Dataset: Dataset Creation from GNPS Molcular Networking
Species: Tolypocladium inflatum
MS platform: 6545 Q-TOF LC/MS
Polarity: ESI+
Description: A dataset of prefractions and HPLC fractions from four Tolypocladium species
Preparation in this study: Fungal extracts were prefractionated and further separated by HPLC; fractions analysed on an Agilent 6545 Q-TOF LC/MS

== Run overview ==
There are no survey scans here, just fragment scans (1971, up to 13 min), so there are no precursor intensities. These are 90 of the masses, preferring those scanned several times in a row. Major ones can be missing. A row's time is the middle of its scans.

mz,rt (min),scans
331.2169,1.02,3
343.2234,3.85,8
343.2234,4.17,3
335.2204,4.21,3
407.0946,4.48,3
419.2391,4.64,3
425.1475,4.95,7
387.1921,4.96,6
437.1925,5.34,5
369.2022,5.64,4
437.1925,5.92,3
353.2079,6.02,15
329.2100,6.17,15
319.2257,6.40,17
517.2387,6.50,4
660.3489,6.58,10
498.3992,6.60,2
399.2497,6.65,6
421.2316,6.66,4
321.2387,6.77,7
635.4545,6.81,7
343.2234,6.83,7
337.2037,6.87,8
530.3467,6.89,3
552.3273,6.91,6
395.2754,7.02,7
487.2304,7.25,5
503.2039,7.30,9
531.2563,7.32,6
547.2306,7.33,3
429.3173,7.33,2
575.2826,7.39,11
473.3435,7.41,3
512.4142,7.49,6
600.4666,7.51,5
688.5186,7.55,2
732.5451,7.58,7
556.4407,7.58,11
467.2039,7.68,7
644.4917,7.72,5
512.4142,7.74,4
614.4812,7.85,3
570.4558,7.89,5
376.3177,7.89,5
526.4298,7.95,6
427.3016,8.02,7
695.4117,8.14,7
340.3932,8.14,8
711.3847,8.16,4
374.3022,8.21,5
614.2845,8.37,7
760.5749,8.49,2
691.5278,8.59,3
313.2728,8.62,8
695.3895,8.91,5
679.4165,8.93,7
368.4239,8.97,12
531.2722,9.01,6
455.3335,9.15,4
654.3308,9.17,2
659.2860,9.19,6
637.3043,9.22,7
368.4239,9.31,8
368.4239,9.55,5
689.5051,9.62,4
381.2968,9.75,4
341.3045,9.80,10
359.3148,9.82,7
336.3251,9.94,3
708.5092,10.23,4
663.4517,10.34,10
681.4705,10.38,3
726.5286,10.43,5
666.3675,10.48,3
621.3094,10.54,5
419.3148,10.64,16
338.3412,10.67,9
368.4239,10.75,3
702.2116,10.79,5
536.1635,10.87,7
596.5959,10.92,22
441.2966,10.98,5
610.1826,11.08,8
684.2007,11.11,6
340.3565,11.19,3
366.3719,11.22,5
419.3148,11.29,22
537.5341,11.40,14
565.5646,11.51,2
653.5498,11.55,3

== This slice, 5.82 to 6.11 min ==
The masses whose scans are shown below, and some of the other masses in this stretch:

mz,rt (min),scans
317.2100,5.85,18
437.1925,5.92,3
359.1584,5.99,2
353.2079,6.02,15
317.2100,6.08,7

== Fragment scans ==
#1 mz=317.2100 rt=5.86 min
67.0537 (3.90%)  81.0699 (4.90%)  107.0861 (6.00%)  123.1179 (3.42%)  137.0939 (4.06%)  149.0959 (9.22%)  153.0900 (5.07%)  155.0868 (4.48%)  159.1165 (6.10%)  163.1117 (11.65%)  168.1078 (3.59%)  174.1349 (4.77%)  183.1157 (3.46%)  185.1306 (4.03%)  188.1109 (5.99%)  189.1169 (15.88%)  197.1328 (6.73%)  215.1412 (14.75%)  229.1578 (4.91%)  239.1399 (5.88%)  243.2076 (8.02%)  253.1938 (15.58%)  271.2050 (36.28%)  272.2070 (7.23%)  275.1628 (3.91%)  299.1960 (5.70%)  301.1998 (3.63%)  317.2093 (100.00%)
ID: Ion C20H29O3+, likely [M+H]+ of C20H28O3; structure open. Confidence 0.70.
Peak formulas, by exact mass:
67.0537 = C5H7+
81.0699 = C6H9+
107.0861 = C8H11+
149.0959 = C10H13O+
153.0900 = C9H13O2+
159.1165 = C12H15+
163.1117 = C11H15O+
183.1157 = C14H15+
197.1328 = C15H17+
229.1578 = C16H21O+
253.1938 = C19H25+
271.2050 = C19H27O+
275.1628 = C17H23O3+
317.2093 = C20H29O3+ precursor

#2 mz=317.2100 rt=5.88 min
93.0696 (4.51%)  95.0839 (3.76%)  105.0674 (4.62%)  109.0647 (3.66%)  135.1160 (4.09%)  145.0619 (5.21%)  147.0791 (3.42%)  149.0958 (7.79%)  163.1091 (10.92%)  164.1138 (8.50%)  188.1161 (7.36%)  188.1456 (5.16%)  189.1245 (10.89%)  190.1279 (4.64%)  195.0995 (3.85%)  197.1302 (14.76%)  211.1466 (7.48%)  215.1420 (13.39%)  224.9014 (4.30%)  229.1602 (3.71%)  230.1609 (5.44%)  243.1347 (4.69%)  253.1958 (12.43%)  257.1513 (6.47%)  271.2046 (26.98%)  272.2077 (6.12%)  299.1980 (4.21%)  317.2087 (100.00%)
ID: The ion is C20H29O3+.

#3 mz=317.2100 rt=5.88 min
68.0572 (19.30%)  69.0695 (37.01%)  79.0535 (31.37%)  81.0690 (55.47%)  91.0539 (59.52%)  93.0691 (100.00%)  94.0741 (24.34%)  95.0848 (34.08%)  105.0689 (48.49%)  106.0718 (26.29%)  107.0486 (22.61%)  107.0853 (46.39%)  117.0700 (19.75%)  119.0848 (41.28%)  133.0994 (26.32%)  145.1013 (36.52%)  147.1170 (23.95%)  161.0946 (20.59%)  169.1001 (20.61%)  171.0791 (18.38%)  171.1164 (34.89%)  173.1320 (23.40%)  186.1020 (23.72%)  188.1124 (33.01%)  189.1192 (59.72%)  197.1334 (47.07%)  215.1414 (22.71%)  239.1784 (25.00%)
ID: Ion C20H29O3+, likely [M+H]+ of C20H28O3; structure open. Confidence 0.78.
Peak formulas, by exact mass:
69.0695 = C5H9+
79.0535 = C6H7+
81.0690 = C6H9+
91.0539 = C7H7+
93.0691 = C7H9+
95.0848 = C7H11+
105.0689 = C8H9+
107.0486 = C7H7O+
107.0853 = C8H11+
117.0700 = C9H9+
119.0848 = C9H11+
145.1013 = C11H13+
147.1170 = C11H15+
169.1001 = C13H13+
171.1164 = C13H15+
173.1320 = C13H17+
197.1334 = C15H17+
215.1414 = C15H19O+
239.1784 = C18H23+

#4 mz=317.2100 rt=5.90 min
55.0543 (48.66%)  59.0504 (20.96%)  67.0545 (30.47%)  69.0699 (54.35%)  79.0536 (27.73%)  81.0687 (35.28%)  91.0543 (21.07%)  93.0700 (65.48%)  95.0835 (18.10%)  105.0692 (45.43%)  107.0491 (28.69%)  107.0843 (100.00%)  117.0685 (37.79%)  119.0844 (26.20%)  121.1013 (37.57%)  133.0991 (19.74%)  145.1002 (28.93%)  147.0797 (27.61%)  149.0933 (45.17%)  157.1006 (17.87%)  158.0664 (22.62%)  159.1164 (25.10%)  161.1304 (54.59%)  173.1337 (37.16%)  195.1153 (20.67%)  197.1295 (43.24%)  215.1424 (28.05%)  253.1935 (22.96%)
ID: Ion C20H29O3+, likely [M+H]+ of C20H28O3; structure open. Confidence 0.76.
Possible structures for C20H28O3 [M+H]+ (probability):
C=CC1(C)CC2CCC3C(C)(C(=O)O)CCCC3(C)C2=CC1=O (31%)
other (69%)
Peak formulas, by exact mass:
55.0543 = C4H7+
67.0545 = C5H7+
69.0699 = C5H9+
79.0536 = C6H7+
81.0687 = C6H9+
91.0543 = C7H7+
93.0700 = C7H9+
105.0692 = C8H9+
107.0491 = C7H7O+
119.0844 = C9H11+
121.1013 = C9H13+
145.1002 = C11H13+
147.0797 = C10H11O+
157.1006 = C12H13+
159.1164 = C12H15+
215.1424 = C15H19O+
253.1935 = C19H25+

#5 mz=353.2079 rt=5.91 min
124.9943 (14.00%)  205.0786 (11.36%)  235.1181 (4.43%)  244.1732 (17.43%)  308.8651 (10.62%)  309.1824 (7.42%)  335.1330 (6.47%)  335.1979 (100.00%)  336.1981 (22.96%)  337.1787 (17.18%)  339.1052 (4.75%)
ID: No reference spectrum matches. Candidate ion formulas, none certain: C16H34O6P+ 0.88. Top candidate: [M+H]+ of C16H33O6P. If C16H34O6P+: fragment formulas: 337.1787 C15H30O6P+, 335.1979 C16H32O5P+, 309.1824 C14H30O5P+. Precursor loses H2O to 335.1979.

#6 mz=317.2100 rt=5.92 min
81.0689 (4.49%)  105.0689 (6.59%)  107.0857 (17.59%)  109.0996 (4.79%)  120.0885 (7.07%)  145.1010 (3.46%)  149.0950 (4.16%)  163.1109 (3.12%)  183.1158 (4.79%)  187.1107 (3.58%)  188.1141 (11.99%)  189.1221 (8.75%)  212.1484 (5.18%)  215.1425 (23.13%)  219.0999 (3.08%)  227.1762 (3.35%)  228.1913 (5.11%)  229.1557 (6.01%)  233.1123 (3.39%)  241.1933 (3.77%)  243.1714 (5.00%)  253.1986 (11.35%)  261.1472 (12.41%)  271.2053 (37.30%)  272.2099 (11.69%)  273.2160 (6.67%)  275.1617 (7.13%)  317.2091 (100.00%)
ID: Ion C20H29O3+, likely [M+H]+ of C20H28O3; structure open. Confidence 0.79. Class: Prenol lipids.
Possible structures (probability):
CC(C)C1(O)C=C2C(=O)CC3C(C)(C(=O)O)CCCC3(C)C2CC1 as [M+H-H2O]+ (13%)
7-oxo-13-epi-pimara-8,15-dien-18-oic acid, C=CC1(C)CCC2=C(C1)C(=O)CC1C(C)(C(=O)O)CCCC21C as [M+H]+ (4%)
other (83%)
Peak formulas, by exact mass:
81.0689 = C6H9+
105.0689 = C8H9+
107.0857 = C8H11+
145.1010 = C11H13+
149.0950 = C10H13O+
163.1109 = C11H15O+
183.1158 = C14H15+
187.1107 = C13H15O+
215.1425 = C15H19O+
219.0999 = C13H15O3+
241.1933 = C18H25+
261.1472 = C16H21O3+
271.2053 = C19H27O+
317.2091 = C20H29O3+ precursor

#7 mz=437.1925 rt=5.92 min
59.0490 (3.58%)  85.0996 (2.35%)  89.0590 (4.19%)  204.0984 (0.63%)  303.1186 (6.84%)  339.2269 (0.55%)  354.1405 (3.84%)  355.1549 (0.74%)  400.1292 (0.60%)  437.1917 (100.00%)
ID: Ion formula probably C24H30NaO6+. Confidence 0.59.
Possible structures for C24H30O6 [M+Na]+ (probability):
Dimethyldibenzylidene sorbitol, Cc1ccc(C2OC3COC(c4ccc(C)c(C)c4)OC3C(C(O)CO)O2)cc1C (23%)
CCc1ccc(C2OC3COC(c4ccc(CC)cc4)OC3C(C(O)CO)O2)cc1 (6%)
other (71%)
Peak formulas, by exact mass:
59.0490 = C3H7O+
303.1186 = C15H20NaO5+
355.1549 = C21H23O5+
437.1917 = C24H30NaO6+ precursor

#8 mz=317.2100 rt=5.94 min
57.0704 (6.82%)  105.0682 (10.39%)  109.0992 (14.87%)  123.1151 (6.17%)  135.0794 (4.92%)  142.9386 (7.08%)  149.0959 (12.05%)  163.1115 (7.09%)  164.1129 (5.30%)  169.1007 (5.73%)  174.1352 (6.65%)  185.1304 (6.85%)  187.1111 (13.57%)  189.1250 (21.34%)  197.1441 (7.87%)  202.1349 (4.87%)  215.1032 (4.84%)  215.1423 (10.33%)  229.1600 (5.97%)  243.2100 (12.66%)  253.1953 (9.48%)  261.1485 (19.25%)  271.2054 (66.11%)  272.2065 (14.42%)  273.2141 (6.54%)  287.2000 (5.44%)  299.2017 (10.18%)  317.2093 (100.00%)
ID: Ion C20H29O3+, likely [M+H]+ of C20H28O3; structure open. Confidence 0.72.
Peak formulas, by exact mass:
57.0704 = C4H9+
135.0794 = C9H11O+
149.0959 = C10H13O+
163.1115 = C11H15O+
169.1007 = C13H13+
187.1111 = C13H15O+
215.1423 = C15H19O+
243.2100 = C18H27+
253.1953 = C19H25+
261.1485 = C16H21O3+
271.2054 = C19H27O+
287.2000 = C19H27O2+
299.2017 = C20H27O2+
317.2093 = C20H29O3+ precursor

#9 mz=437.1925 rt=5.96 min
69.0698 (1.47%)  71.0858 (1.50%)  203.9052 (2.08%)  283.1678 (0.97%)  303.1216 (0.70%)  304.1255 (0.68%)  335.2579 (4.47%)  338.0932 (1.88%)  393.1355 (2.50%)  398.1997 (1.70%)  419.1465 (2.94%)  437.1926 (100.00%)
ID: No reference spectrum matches. No formula scored well. Low-mass fragments fit 71.0858 C5H11+, 69.0698 C5H9+.

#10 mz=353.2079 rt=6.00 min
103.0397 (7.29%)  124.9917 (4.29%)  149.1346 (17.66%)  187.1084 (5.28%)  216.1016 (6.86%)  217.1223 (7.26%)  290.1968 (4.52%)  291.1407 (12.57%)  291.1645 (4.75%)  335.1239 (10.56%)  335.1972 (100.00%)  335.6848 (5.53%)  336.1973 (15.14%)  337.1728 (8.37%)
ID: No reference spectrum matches. Candidate ion formulas, none certain: C18H29N2O5+ 0.30. Precursor loses H2O to 335.1972. Low-mass fragments fit 103.0397 C4H7O3+.

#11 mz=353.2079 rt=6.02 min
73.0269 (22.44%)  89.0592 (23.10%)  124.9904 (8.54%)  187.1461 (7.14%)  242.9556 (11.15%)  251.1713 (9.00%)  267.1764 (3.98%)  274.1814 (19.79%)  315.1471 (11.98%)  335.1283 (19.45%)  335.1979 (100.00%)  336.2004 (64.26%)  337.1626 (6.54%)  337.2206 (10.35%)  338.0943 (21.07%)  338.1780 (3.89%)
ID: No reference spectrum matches. No formula scored well. Precursor loses H2O to 335.1979. Low-mass fragments fit 89.0592 C4H9O2+.

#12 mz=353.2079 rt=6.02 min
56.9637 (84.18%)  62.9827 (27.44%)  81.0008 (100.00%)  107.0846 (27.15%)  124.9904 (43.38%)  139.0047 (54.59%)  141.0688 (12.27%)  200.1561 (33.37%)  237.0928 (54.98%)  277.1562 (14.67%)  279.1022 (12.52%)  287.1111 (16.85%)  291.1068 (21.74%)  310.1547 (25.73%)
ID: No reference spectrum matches. No formula scored well. Low-mass fragments fit 141.0688 C11H9+, 107.0846 C8H11+.

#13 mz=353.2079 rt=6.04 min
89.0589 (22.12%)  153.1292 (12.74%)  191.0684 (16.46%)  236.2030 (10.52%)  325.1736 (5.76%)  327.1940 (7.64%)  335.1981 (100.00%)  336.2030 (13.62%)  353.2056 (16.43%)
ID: Ion formula probably C21H30NaO3+. Confidence 0.59.
Peak formulas, by exact mass:
191.0684 = C9H12NaO3+
335.1981 = C21H28NaO2+
353.2056 = C21H30NaO3+ precursor

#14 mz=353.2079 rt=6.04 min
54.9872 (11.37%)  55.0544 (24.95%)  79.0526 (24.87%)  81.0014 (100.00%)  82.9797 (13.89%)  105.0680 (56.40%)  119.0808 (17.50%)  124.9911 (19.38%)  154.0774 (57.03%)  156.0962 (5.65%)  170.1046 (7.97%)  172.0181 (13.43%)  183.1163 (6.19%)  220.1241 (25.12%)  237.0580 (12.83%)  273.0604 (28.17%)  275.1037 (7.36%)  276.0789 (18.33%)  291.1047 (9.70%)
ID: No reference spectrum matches. No formula scored well. Low-mass fragments fit 119.0808 C4H11N2O2+, 55.0544 C4H7+.

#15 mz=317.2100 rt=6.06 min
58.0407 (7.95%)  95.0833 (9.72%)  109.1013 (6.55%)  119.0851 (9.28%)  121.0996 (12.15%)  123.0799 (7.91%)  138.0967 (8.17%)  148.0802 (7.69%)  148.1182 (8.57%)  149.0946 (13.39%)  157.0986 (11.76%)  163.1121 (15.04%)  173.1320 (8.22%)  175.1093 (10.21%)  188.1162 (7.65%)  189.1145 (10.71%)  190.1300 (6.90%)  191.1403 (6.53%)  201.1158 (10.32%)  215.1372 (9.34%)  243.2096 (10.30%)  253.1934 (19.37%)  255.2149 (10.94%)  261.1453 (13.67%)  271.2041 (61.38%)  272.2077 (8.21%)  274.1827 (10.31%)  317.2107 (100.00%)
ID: Ion C20H29O3+, likely [M+H]+ of C20H28O3; structure open.

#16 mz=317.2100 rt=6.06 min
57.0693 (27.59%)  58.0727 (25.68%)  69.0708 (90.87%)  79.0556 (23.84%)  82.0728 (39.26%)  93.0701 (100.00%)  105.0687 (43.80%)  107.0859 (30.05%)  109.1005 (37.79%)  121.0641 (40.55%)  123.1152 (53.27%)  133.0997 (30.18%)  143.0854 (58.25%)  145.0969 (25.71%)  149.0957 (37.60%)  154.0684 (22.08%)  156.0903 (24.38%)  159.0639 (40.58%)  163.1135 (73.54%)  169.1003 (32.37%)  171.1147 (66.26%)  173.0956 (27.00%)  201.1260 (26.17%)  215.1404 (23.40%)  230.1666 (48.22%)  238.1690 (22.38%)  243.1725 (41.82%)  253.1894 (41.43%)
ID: Ion C20H29O3+, likely [M+H]+ of C20H28O3; structure open. Confidence 0.80.
Peak formulas, by exact mass:
57.0693 = C4H9+
69.0708 = C5H9+
93.0701 = C7H9+
105.0687 = C8H9+
107.0859 = C8H11+
109.1005 = C8H13+
121.0641 = C8H9O+
143.0854 = C11H11+
149.0957 = C10H13O+
169.1003 = C13H13+
173.0956 = C12H13O+
201.1260 = C14H17O+
230.1666 = C16H22O+•
243.1725 = C17H23O+

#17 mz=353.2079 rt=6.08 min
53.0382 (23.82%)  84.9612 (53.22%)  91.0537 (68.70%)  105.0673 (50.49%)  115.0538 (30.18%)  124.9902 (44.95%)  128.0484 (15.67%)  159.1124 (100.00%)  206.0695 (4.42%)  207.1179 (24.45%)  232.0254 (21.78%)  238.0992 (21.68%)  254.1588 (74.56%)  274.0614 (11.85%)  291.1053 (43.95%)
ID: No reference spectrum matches. No formula scored well. Low-mass fragments fit 115.0538 C9H7+, 91.0537 C7H7+, 53.0382 C4H5+.

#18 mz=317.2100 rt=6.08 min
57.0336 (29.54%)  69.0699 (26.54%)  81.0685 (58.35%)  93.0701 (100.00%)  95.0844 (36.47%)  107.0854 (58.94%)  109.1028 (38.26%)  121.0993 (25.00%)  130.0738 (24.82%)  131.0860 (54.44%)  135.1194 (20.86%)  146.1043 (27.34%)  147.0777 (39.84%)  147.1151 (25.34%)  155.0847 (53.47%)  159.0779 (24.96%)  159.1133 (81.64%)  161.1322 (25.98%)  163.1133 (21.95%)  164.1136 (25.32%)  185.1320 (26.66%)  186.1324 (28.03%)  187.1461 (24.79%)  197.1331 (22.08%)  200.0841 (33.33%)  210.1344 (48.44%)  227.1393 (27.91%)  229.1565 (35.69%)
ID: The ion is C20H29O3+.

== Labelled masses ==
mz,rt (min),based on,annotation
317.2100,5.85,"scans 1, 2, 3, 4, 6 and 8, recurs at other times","probably C20H28O3 [M+H]+ (perhaps background, or a peak's tail)"
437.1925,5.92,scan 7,tentatively C24H30NaO6+
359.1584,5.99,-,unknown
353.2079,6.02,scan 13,tentatively C21H30NaO3+
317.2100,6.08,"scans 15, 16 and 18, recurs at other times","probably C20H28O3 [M+H]+ (perhaps background, or a peak's tail)"